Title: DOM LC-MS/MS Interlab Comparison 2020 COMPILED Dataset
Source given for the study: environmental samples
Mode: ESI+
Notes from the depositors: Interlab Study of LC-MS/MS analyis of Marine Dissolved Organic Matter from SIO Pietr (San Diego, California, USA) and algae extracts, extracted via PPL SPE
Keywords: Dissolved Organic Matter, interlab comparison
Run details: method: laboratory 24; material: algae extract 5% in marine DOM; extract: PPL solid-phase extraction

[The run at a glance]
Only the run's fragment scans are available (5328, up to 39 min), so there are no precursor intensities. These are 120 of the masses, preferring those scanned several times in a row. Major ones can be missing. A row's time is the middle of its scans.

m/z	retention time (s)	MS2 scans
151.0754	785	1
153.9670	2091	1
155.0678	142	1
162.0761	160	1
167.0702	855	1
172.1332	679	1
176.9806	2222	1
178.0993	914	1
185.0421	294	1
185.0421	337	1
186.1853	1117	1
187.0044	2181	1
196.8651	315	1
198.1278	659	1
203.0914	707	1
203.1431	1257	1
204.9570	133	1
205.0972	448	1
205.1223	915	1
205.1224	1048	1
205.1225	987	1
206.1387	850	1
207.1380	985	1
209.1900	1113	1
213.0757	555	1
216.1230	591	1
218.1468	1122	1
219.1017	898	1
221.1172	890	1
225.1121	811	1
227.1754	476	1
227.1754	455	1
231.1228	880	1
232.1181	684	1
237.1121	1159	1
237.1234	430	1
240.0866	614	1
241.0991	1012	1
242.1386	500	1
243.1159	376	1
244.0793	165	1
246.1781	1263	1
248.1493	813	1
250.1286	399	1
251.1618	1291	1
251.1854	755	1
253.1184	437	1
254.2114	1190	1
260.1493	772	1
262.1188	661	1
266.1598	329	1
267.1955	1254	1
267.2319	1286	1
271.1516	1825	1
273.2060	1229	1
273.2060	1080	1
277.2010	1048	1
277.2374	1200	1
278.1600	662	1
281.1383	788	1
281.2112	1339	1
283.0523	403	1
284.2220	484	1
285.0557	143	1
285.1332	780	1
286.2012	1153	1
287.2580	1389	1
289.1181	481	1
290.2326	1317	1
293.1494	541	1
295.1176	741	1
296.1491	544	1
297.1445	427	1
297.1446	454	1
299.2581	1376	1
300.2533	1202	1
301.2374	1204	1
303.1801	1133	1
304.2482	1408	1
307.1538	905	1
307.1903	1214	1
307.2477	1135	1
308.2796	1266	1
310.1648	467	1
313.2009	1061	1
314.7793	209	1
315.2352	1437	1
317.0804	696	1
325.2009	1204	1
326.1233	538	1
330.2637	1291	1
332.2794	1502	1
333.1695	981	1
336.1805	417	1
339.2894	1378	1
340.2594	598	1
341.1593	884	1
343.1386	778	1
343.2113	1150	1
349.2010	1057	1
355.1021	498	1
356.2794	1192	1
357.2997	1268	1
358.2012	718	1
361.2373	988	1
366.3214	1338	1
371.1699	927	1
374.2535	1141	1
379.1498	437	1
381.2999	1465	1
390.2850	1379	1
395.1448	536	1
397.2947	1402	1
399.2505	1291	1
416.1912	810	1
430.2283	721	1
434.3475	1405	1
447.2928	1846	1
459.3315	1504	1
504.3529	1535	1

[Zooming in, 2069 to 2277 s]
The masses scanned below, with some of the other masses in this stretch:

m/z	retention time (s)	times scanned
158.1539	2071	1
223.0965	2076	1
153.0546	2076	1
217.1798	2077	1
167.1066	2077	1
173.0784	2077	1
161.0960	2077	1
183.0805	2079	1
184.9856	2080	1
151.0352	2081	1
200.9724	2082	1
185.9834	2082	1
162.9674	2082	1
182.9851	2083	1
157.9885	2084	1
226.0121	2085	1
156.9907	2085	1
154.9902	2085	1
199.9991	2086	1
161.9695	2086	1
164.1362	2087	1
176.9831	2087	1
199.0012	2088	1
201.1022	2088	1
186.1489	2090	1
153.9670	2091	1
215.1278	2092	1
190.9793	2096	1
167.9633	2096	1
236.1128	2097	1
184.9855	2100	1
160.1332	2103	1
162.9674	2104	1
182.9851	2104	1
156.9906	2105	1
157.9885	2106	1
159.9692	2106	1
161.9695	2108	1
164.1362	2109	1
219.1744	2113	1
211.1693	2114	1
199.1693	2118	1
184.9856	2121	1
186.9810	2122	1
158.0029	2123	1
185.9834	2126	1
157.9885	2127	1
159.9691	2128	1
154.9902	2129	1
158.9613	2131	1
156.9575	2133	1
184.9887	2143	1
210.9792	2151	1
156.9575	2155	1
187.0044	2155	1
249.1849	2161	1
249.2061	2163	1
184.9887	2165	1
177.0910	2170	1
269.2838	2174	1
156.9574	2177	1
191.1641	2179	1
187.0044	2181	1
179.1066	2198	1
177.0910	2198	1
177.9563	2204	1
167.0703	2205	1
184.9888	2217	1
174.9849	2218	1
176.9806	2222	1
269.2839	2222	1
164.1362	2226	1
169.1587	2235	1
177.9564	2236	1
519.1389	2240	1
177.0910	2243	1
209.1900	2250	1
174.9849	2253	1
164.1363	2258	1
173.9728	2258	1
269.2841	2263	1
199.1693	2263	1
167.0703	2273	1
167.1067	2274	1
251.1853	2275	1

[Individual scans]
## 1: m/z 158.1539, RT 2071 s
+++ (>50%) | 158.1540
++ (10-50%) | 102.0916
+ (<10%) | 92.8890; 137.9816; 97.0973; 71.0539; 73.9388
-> Ion C9H20NO+, likely [M+H]+ of C9H19NO; structure open.

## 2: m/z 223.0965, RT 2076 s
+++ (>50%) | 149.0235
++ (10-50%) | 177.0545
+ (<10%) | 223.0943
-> Tentatively Diethyl phthalate, CCOC(=O)c1ccccc1C(=O)OCC (C12H14O4, [M+H]+). Estimated probability 0.62.
Candidates for C12H14O4 [M+H]+, with the chance of each: 62% Diethyl phthalate, CCOC(=O)c1ccccc1C(=O)OCC | 38% none of these
Peaks: 149.0235 = C8H5O3+ | 177.0545 = C10H9O3+ | 223.0943 = C12H15O4+ (precursor)

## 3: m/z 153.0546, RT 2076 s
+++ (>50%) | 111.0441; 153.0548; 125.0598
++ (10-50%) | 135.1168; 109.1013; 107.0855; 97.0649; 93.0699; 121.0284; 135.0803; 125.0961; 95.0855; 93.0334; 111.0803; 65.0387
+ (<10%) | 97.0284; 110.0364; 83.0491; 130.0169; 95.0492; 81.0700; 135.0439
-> Ion C8H9O3+, likely [M+H]+ of C8H8O3; structure open. Estimated probability 0.74.
Peaks: 65.0387 = C5H5+ | 81.0700 = C6H9+ | 83.0491 = C5H7O+ | 93.0334 = C6H5O+ | 95.0492 = C6H7O+ | 97.0284 = C5H5O2+ | 97.0649 = C6H9O+ | 111.0441 = C6H7O2+ | 121.0284 = C7H5O2+ | 125.0598 = C7H9O2+ | 135.0439 = C8H7O2+ | 153.0548 = C8H9O3+ (precursor)

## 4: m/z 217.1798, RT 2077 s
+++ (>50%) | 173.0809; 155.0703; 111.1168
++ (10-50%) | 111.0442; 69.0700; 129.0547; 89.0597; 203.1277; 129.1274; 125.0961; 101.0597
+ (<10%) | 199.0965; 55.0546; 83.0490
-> Ion C12H25O3+, likely [M+H]+ of C12H24O3; structure open.

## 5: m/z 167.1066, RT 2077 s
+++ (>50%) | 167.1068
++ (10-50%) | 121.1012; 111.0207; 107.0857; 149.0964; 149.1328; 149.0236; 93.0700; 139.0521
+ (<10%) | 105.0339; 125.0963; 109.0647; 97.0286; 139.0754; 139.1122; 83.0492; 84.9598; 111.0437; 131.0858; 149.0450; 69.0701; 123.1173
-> Ion C10H15O2+, likely [M+H]+ of C10H14O2; structure open. Estimated probability 0.73.
Peaks: 69.0701 = C5H9+ | 83.0492 = C5H7O+ | 93.0700 = C7H9+ | 97.0286 = C5H5O2+ | 105.0339 = C7H5O+ | 107.0857 = C8H11+ | 109.0647 = C7H9O+ | 111.0437 = C6H7O2+ | 121.1012 = C9H13+ | 123.1173 = C9H15+ | 125.0963 = C8H13O+ | 131.0858 = C10H11+ | 139.0754 = C8H11O2+ | 139.1122 = C9H15O+ | 149.0964 = C10H13O+ | 167.1068 = C10H15O2+ (precursor)

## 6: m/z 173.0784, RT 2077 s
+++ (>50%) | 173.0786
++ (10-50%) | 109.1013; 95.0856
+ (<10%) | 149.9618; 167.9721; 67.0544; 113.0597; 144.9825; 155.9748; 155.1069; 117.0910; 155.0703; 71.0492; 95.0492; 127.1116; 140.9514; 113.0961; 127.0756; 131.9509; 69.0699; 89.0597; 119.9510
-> Ion formula probably C6H14NaO4+. This ion alone may not settle the call.

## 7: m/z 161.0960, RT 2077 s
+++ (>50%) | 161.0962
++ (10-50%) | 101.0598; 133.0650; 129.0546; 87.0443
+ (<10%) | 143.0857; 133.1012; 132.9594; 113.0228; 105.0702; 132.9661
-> Composition C11H13O+; not identified further. A better scan would help confirm this.

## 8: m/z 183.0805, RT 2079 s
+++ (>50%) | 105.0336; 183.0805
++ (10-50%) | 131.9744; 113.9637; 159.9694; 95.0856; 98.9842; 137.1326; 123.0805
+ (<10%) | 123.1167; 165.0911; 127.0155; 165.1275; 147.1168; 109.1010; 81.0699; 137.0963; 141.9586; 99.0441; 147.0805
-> Tentatively Benzophenone, O=C(c1ccccc1)c1ccccc1 (C13H10O, [M+H]+). Estimated probability 0.56.
Candidates for C13H10O [M+H]+, with the chance of each: 56% Benzophenone, O=C(c1ccccc1)c1ccccc1 | 44% none of these
Peaks: 105.0336 = C7H5O+ | 183.0805 = C13H11O+ (precursor)

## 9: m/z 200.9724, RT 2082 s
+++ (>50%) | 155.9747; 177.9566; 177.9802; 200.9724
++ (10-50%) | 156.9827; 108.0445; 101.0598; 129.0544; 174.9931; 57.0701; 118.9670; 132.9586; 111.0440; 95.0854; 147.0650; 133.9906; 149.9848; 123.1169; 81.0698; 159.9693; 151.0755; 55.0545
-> Losses from the precursor: CO2 to 156.9827. No confident formula. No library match.

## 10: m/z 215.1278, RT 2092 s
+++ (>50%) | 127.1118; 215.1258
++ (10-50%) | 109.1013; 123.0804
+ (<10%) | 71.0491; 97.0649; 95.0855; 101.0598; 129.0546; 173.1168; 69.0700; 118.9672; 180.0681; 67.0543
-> Ranked ion formulas (unconfirmed): C11H19O4+, score 0.66. If right, neutral C11H18O4, [M+H]+. If C11H19O4+: assigned product ions: 173.1168 C9H17O3+, 129.0546 C6H9O3+, 127.1118 C8H15O+, 123.0804 C8H11O+, 109.1013 C8H13+, 101.0598 C5H9O2+, 97.0649 C6H9O+, 95.0855 C7H11+, 71.0491 C4H7O+, 69.0700 C5H9+, 67.0543 C5H7+. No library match.

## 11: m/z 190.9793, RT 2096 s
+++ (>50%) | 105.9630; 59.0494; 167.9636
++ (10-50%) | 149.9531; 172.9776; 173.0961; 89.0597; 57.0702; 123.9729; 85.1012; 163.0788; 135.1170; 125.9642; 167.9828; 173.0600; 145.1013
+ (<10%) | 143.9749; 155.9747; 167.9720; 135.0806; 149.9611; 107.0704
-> No confident formula. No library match.

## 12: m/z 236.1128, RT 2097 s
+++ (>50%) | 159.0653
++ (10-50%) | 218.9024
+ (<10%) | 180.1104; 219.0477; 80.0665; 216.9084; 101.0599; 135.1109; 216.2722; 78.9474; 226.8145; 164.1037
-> Tentatively triacetin, CC(=O)OCC(COC(C)=O)OC(C)=O (C9H14O6, [M+NH4]+). Estimated probability 0.52.
Candidates for C9H14O6 [M+NH4]+, with the chance of each: 52% triacetin, CC(=O)OCC(COC(C)=O)OC(C)=O | 8% 1,1-diacetyloxypropan-2-yl acetate, CC(=O)OC(C)C(OC(C)=O)OC(C)=O | 40% none of these
Peaks: 101.0599 = C5H9O2+ | 159.0653 = C7H11O4+

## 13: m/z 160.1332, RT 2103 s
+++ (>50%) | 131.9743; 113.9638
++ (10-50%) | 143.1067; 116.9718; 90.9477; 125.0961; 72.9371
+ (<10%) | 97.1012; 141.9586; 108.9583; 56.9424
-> Ion formula probably C8H18NO2+. Some main peaks are unassigned, so the spectrum may be mixed.

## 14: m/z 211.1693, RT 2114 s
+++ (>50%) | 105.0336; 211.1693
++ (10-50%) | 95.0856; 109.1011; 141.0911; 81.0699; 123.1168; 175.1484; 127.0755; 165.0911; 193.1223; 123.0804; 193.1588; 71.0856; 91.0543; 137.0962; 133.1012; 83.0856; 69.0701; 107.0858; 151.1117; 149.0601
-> Composition C13H23O2+; not identified further. Estimated probability 1.00.
Peaks: 69.0701 = C5H9+ | 71.0856 = C5H11+ | 81.0699 = C6H9+ | 83.0856 = C6H11+ | 91.0543 = C7H7+ | 95.0856 = C7H11+ | 107.0858 = C8H11+ | 109.1011 = C8H13+ | 123.0804 = C8H11O+ | 123.1168 = C9H15+ | 127.0755 = C7H11O2+ | 133.1012 = C10H13+ | 137.0962 = C9H13O+ | 141.0911 = C8H13O2+ | 151.1117 = C10H15O+ | 175.1484 = C13H19+ | 193.1588 = C13H21O+ | 211.1693 = C13H23O2+ (precursor)

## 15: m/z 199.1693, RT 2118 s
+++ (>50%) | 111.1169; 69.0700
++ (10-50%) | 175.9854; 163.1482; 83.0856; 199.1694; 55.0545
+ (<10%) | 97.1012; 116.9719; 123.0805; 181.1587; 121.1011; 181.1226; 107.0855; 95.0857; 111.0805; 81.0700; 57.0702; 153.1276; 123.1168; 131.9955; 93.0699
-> Ion C12H23O2+, likely [M+H]+ of C12H22O2; structure open. Estimated probability 0.83.
Peaks: 55.0545 = C4H7+ | 57.0702 = C4H9+ | 69.0700 = C5H9+ | 81.0700 = C6H9+ | 83.0856 = C6H11+ | 93.0699 = C7H9+ | 95.0857 = C7H11+ | 97.1012 = C7H13+ | 107.0855 = C8H11+ | 111.0805 = C7H11O+ | 111.1169 = C8H15+ | 121.1011 = C9H13+ | 123.1168 = C9H15+ | 153.1276 = C10H17O+ | 163.1482 = C12H19+ | 181.1587 = C12H21O+ | 199.1694 = C12H23O2+ (precursor)

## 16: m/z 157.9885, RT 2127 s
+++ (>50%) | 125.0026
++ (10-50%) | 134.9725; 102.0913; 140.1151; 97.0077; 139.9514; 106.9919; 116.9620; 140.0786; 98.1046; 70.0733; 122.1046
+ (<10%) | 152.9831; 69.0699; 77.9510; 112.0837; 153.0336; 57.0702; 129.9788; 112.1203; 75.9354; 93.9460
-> No confident formula. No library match.

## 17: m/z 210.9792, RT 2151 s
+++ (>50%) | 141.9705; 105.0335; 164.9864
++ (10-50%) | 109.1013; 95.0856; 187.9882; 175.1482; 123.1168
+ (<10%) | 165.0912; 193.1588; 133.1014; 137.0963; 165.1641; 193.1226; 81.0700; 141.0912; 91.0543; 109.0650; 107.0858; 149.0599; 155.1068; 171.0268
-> No confident formula. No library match.

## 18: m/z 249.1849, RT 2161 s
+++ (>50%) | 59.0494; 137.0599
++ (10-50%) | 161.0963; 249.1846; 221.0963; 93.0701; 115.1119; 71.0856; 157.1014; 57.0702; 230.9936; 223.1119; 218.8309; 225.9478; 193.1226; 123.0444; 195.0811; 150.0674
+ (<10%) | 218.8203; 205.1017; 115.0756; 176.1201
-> Ion C16H25O2+, likely [M+H]+ of C16H24O2; structure open. Estimated probability 0.86.
Peaks: 57.0702 = C4H9+ | 59.0494 = C3H7O+ | 71.0856 = C5H11+ | 93.0701 = C7H9+ | 115.0756 = C6H11O2+ | 115.1119 = C7H15O+ | 123.0444 = C7H7O2+ | 137.0599 = C8H9O2+ | 150.0674 = C9H10O2+• | 161.0963 = C11H13O+ | 193.1226 = C12H17O2+ | 249.1846 = C16H25O2+ (precursor)

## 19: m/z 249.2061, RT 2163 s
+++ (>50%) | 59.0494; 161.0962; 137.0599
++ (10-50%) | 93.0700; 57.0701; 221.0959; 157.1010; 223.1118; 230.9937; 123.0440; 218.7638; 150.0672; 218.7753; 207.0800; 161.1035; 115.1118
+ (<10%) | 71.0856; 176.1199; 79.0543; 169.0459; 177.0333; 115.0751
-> Ion C13H29O4+, likely [M+H]+ of C13H28O4; structure open.

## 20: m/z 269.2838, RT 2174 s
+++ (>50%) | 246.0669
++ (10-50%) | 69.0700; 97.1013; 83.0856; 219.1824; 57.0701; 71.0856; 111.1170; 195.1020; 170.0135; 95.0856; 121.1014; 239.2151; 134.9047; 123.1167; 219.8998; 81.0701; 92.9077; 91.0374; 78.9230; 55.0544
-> Ion C18H37O+, likely [M+H]+ of C18H36O; structure open.

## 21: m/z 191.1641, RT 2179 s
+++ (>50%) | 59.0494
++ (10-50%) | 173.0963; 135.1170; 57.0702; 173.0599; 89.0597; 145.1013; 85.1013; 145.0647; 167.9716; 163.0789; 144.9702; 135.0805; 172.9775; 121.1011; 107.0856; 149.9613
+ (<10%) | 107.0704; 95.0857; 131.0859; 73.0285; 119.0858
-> Ion C10H23O3+, likely [M+H]+ of C10H22O3; structure open.

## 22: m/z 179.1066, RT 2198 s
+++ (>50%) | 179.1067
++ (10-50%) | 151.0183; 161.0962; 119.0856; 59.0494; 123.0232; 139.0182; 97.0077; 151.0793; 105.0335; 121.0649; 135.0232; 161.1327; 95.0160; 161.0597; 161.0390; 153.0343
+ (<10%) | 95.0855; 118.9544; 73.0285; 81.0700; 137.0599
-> Ion C11H15O2+, likely [M+H]+ of C11H14O2; structure open. Estimated probability 0.93.
Peaks: 59.0494 = C3H7O+ | 73.0285 = C3H5O2+ | 81.0700 = C6H9+ | 95.0855 = C7H11+ | 105.0335 = C7H5O+ | 119.0856 = C9H11+ | 121.0649 = C8H9O+ | 137.0599 = C8H9O2+ | 161.0962 = C11H13O+ | 179.1067 = C11H15O2+ (precursor)

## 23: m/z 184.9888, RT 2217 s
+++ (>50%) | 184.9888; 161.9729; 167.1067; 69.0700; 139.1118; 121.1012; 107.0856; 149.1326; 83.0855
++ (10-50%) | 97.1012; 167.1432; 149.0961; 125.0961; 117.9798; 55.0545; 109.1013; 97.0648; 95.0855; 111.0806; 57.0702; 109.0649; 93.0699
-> No confident formula. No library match.

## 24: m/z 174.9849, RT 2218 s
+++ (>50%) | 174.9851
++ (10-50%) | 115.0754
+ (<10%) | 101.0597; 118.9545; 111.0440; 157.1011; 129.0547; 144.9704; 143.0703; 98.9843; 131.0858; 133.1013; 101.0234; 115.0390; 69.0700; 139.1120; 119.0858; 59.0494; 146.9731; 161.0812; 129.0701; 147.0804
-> No confident formula. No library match.

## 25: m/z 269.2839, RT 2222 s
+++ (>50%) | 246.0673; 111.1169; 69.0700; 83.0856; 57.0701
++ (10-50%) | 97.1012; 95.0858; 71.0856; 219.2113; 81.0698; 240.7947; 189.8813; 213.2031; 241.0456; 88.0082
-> Ion C18H37O+, likely [M+H]+ of C18H36O; structure open. Estimated probability 0.76.
Peaks: 57.0701 = C4H9+ | 69.0700 = C5H9+ | 71.0856 = C5H11+ | 81.0698 = C6H9+ | 83.0856 = C6H11+ | 95.0858 = C7H11+ | 97.1012 = C7H13+ | 111.1169 = C8H15+

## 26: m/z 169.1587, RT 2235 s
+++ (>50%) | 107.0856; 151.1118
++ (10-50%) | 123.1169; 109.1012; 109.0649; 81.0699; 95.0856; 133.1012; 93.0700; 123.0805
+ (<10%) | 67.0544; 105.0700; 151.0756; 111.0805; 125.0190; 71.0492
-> Ion C11H21O+, likely [M+H]+ of C11H20O; structure open. Estimated probability 0.86.
Candidates for C11H20O [M+H]+, with the chance of each: 5% 4,8-Dimethylnona-3,7-dien-2-ol, CC(C)=CCCC(C)=CC(C)O | 5% 5,7-dimethylnon-5-en-2-one, CCC(C)C=C(C)CCC(C)=O | 5% 6,8-dimethylnon-5-en-2-one, CC(=O)CCC=C(C)CC(C)C | 5% 5-methyldec-5-en-2-one, CCCCC=C(C)CCC(C)=O | 80% none of these
Peaks: 67.0544 = C5H7+ | 71.0492 = C4H7O+ | 81.0699 = C6H9+ | 95.0856 = C7H11+ | 107.0856 = C8H11+ | 109.1012 = C8H13+ | 111.0805 = C7H11O+ | 123.1169 = C9H15+

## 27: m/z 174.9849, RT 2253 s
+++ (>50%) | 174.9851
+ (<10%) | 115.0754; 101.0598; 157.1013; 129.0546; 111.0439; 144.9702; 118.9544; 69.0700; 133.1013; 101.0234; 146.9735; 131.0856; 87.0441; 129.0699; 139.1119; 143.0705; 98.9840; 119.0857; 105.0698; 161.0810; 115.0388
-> No confident formula. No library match.

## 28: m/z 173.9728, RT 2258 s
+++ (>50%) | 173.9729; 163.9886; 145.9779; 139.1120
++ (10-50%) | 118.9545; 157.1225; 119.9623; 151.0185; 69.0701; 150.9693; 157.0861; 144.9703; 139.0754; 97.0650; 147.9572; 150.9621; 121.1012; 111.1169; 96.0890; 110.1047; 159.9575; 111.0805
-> Probably not a sample metabolite as such: iron adduct ion, FeC4H5N3Na+. Estimated probability 0.97.

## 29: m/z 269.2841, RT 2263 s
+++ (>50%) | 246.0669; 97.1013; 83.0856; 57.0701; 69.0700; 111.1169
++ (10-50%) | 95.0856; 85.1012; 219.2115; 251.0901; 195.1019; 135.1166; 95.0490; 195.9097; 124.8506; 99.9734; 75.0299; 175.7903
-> Ion C18H37O+, likely [M+H]+ of C18H36O; structure open. Estimated probability 0.74.
Peaks: 57.0701 = C4H9+ | 69.0700 = C5H9+ | 83.0856 = C6H11+ | 85.1012 = C6H13+ | 95.0856 = C7H11+ | 97.1013 = C7H13+ | 111.1169 = C8H15+

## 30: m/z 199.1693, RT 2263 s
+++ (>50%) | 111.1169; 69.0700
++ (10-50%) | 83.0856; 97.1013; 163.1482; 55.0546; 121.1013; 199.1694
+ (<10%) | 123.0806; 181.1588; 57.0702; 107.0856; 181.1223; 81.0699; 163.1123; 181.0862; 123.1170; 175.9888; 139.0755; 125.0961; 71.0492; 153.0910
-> Ion C12H23O2+, likely [M+H]+ of C12H22O2; structure open. Estimated probability 0.84.
Peaks: 55.0546 = C4H7+ | 57.0702 = C4H9+ | 69.0700 = C5H9+ | 71.0492 = C4H7O+ | 81.0699 = C6H9+ | 83.0856 = C6H11+ | 97.1013 = C7H13+ | 107.0856 = C8H11+ | 111.1169 = C8H15+ | 121.1013 = C9H13+ | 123.1170 = C9H15+ | 125.0961 = C8H13O+ | 163.1482 = C12H19+ | 181.1588 = C12H21O+ | 199.1694 = C12H23O2+ (precursor)

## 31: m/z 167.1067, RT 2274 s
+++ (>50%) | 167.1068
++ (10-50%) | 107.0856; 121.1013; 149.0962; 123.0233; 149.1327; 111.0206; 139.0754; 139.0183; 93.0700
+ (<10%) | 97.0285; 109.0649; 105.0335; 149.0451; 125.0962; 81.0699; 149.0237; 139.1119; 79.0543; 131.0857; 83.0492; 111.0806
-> Ion C10H15O2+, likely [M+H]+ of C10H14O2; structure open. Estimated probability 0.78.
Peaks: 79.0543 = C6H7+ | 81.0699 = C6H9+ | 83.0492 = C5H7O+ | 93.0700 = C7H9+ | 97.0285 = C5H5O2+ | 105.0335 = C7H5O+ | 107.0856 = C8H11+ | 109.0649 = C7H9O+ | 111.0806 = C7H11O+ | 121.1013 = C9H13+ | 125.0962 = C8H13O+ | 131.0857 = C10H11+ | 139.0754 = C8H11O2+ | 139.1119 = C9H15O+ | 149.0962 = C10H13O+ | 167.1068 = C10H15O2+ (precursor)

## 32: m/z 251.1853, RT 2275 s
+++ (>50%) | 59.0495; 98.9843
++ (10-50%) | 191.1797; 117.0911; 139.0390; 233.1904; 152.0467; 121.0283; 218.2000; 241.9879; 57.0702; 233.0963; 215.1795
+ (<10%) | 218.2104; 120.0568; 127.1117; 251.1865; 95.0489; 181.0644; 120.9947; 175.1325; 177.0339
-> Tentatively Tetrapropylene glycol, CC(O)COC(C)COC(C)COC(C)CO or a related isomer (C12H26O5, [M+H]+).

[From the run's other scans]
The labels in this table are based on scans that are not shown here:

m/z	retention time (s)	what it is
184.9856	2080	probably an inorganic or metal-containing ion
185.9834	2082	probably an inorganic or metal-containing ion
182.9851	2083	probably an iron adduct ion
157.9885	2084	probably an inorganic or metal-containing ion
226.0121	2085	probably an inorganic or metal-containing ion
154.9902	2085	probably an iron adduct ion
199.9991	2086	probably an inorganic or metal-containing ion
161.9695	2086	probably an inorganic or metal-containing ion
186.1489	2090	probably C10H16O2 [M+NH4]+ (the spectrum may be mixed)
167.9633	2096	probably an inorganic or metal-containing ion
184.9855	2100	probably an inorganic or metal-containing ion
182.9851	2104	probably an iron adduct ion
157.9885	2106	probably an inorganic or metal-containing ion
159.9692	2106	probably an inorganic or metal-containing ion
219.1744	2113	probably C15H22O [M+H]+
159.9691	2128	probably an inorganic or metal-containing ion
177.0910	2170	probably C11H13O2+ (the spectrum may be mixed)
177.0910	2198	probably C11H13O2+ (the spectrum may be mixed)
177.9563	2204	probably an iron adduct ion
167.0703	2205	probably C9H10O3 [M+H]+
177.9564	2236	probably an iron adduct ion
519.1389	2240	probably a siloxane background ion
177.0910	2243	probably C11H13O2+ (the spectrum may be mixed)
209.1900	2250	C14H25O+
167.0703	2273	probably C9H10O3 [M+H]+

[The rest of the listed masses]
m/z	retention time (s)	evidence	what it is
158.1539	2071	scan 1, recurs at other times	probably C9H19NO [M+H]+ (perhaps background, or a peak's tail)
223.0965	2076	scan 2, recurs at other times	tentatively Diethyl phthalate, C12H14O4 [M+H]+, usually a lab contaminant (perhaps background, or a peak's tail)
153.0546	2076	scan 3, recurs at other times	probably C8H8O3 [M+H]+ (perhaps background, or a peak's tail)
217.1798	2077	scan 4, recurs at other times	probably C12H24O3 [M+H]+ (perhaps background, or a peak's tail)
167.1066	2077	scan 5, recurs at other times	probably C10H14O2 [M+H]+ (perhaps background, or a peak's tail)
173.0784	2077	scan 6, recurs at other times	tentatively C6H14NaO4+ (perhaps background, or a peak's tail)
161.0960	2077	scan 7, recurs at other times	probably C11H13O+ (perhaps background, or a peak's tail)
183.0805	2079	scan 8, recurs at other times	tentatively Benzophenone, C13H10O [M+H]+, usually a lab contaminant (perhaps background, or a peak's tail)
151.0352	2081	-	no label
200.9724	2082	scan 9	no label
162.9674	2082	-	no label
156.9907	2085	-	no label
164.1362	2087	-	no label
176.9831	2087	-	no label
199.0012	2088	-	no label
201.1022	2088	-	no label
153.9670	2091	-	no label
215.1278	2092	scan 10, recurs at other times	no label (perhaps background, or a peak's tail)
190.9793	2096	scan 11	no label
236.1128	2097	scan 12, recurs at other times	tentatively triacetin, C9H14O6 [M+NH4]+ (perhaps background, or a peak's tail)
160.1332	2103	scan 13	tentatively C8H18NO2+ (the spectrum may be mixed)
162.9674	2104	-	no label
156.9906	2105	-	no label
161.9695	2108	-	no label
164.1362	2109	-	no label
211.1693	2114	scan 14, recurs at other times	C13H23O2+ (perhaps background, or a peak's tail)
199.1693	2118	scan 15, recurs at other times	probably C12H22O2 [M+H]+ (perhaps background, or a peak's tail)
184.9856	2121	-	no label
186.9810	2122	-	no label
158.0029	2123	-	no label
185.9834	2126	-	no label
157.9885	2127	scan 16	no label
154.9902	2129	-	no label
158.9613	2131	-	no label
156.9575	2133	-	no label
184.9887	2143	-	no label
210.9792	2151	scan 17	no label
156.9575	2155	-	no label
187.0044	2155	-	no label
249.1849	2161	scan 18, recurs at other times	probably C16H24O2 [M+H]+ (perhaps background, or a peak's tail)
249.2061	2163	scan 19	probably C13H28O4 [M+H]+
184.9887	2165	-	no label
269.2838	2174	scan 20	probably C18H36O [M+H]+
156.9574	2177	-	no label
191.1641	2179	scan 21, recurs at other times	probably C10H22O3 [M+H]+ (perhaps background, or a peak's tail)
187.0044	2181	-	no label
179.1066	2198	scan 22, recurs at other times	probably C11H14O2 [M+H]+ (perhaps background, or a peak's tail)
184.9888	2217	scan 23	no label
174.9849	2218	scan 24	no label
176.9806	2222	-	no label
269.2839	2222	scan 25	probably C18H36O [M+H]+
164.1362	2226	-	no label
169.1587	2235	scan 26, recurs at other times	probably C11H20O [M+H]+ (perhaps background, or a peak's tail)
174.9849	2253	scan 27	no label
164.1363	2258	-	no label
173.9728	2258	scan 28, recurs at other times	probably an iron adduct ion (perhaps background, or a peak's tail)
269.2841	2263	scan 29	probably C18H36O [M+H]+
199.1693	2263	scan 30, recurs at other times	probably C12H22O2 [M+H]+ (perhaps background, or a peak's tail)
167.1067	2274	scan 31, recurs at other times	probably C10H14O2 [M+H]+ (perhaps background, or a peak's tail)
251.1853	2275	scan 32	tentatively Tetrapropylene glycol or an isomer, C12H26O5 [M+H]+, usually a lab contaminant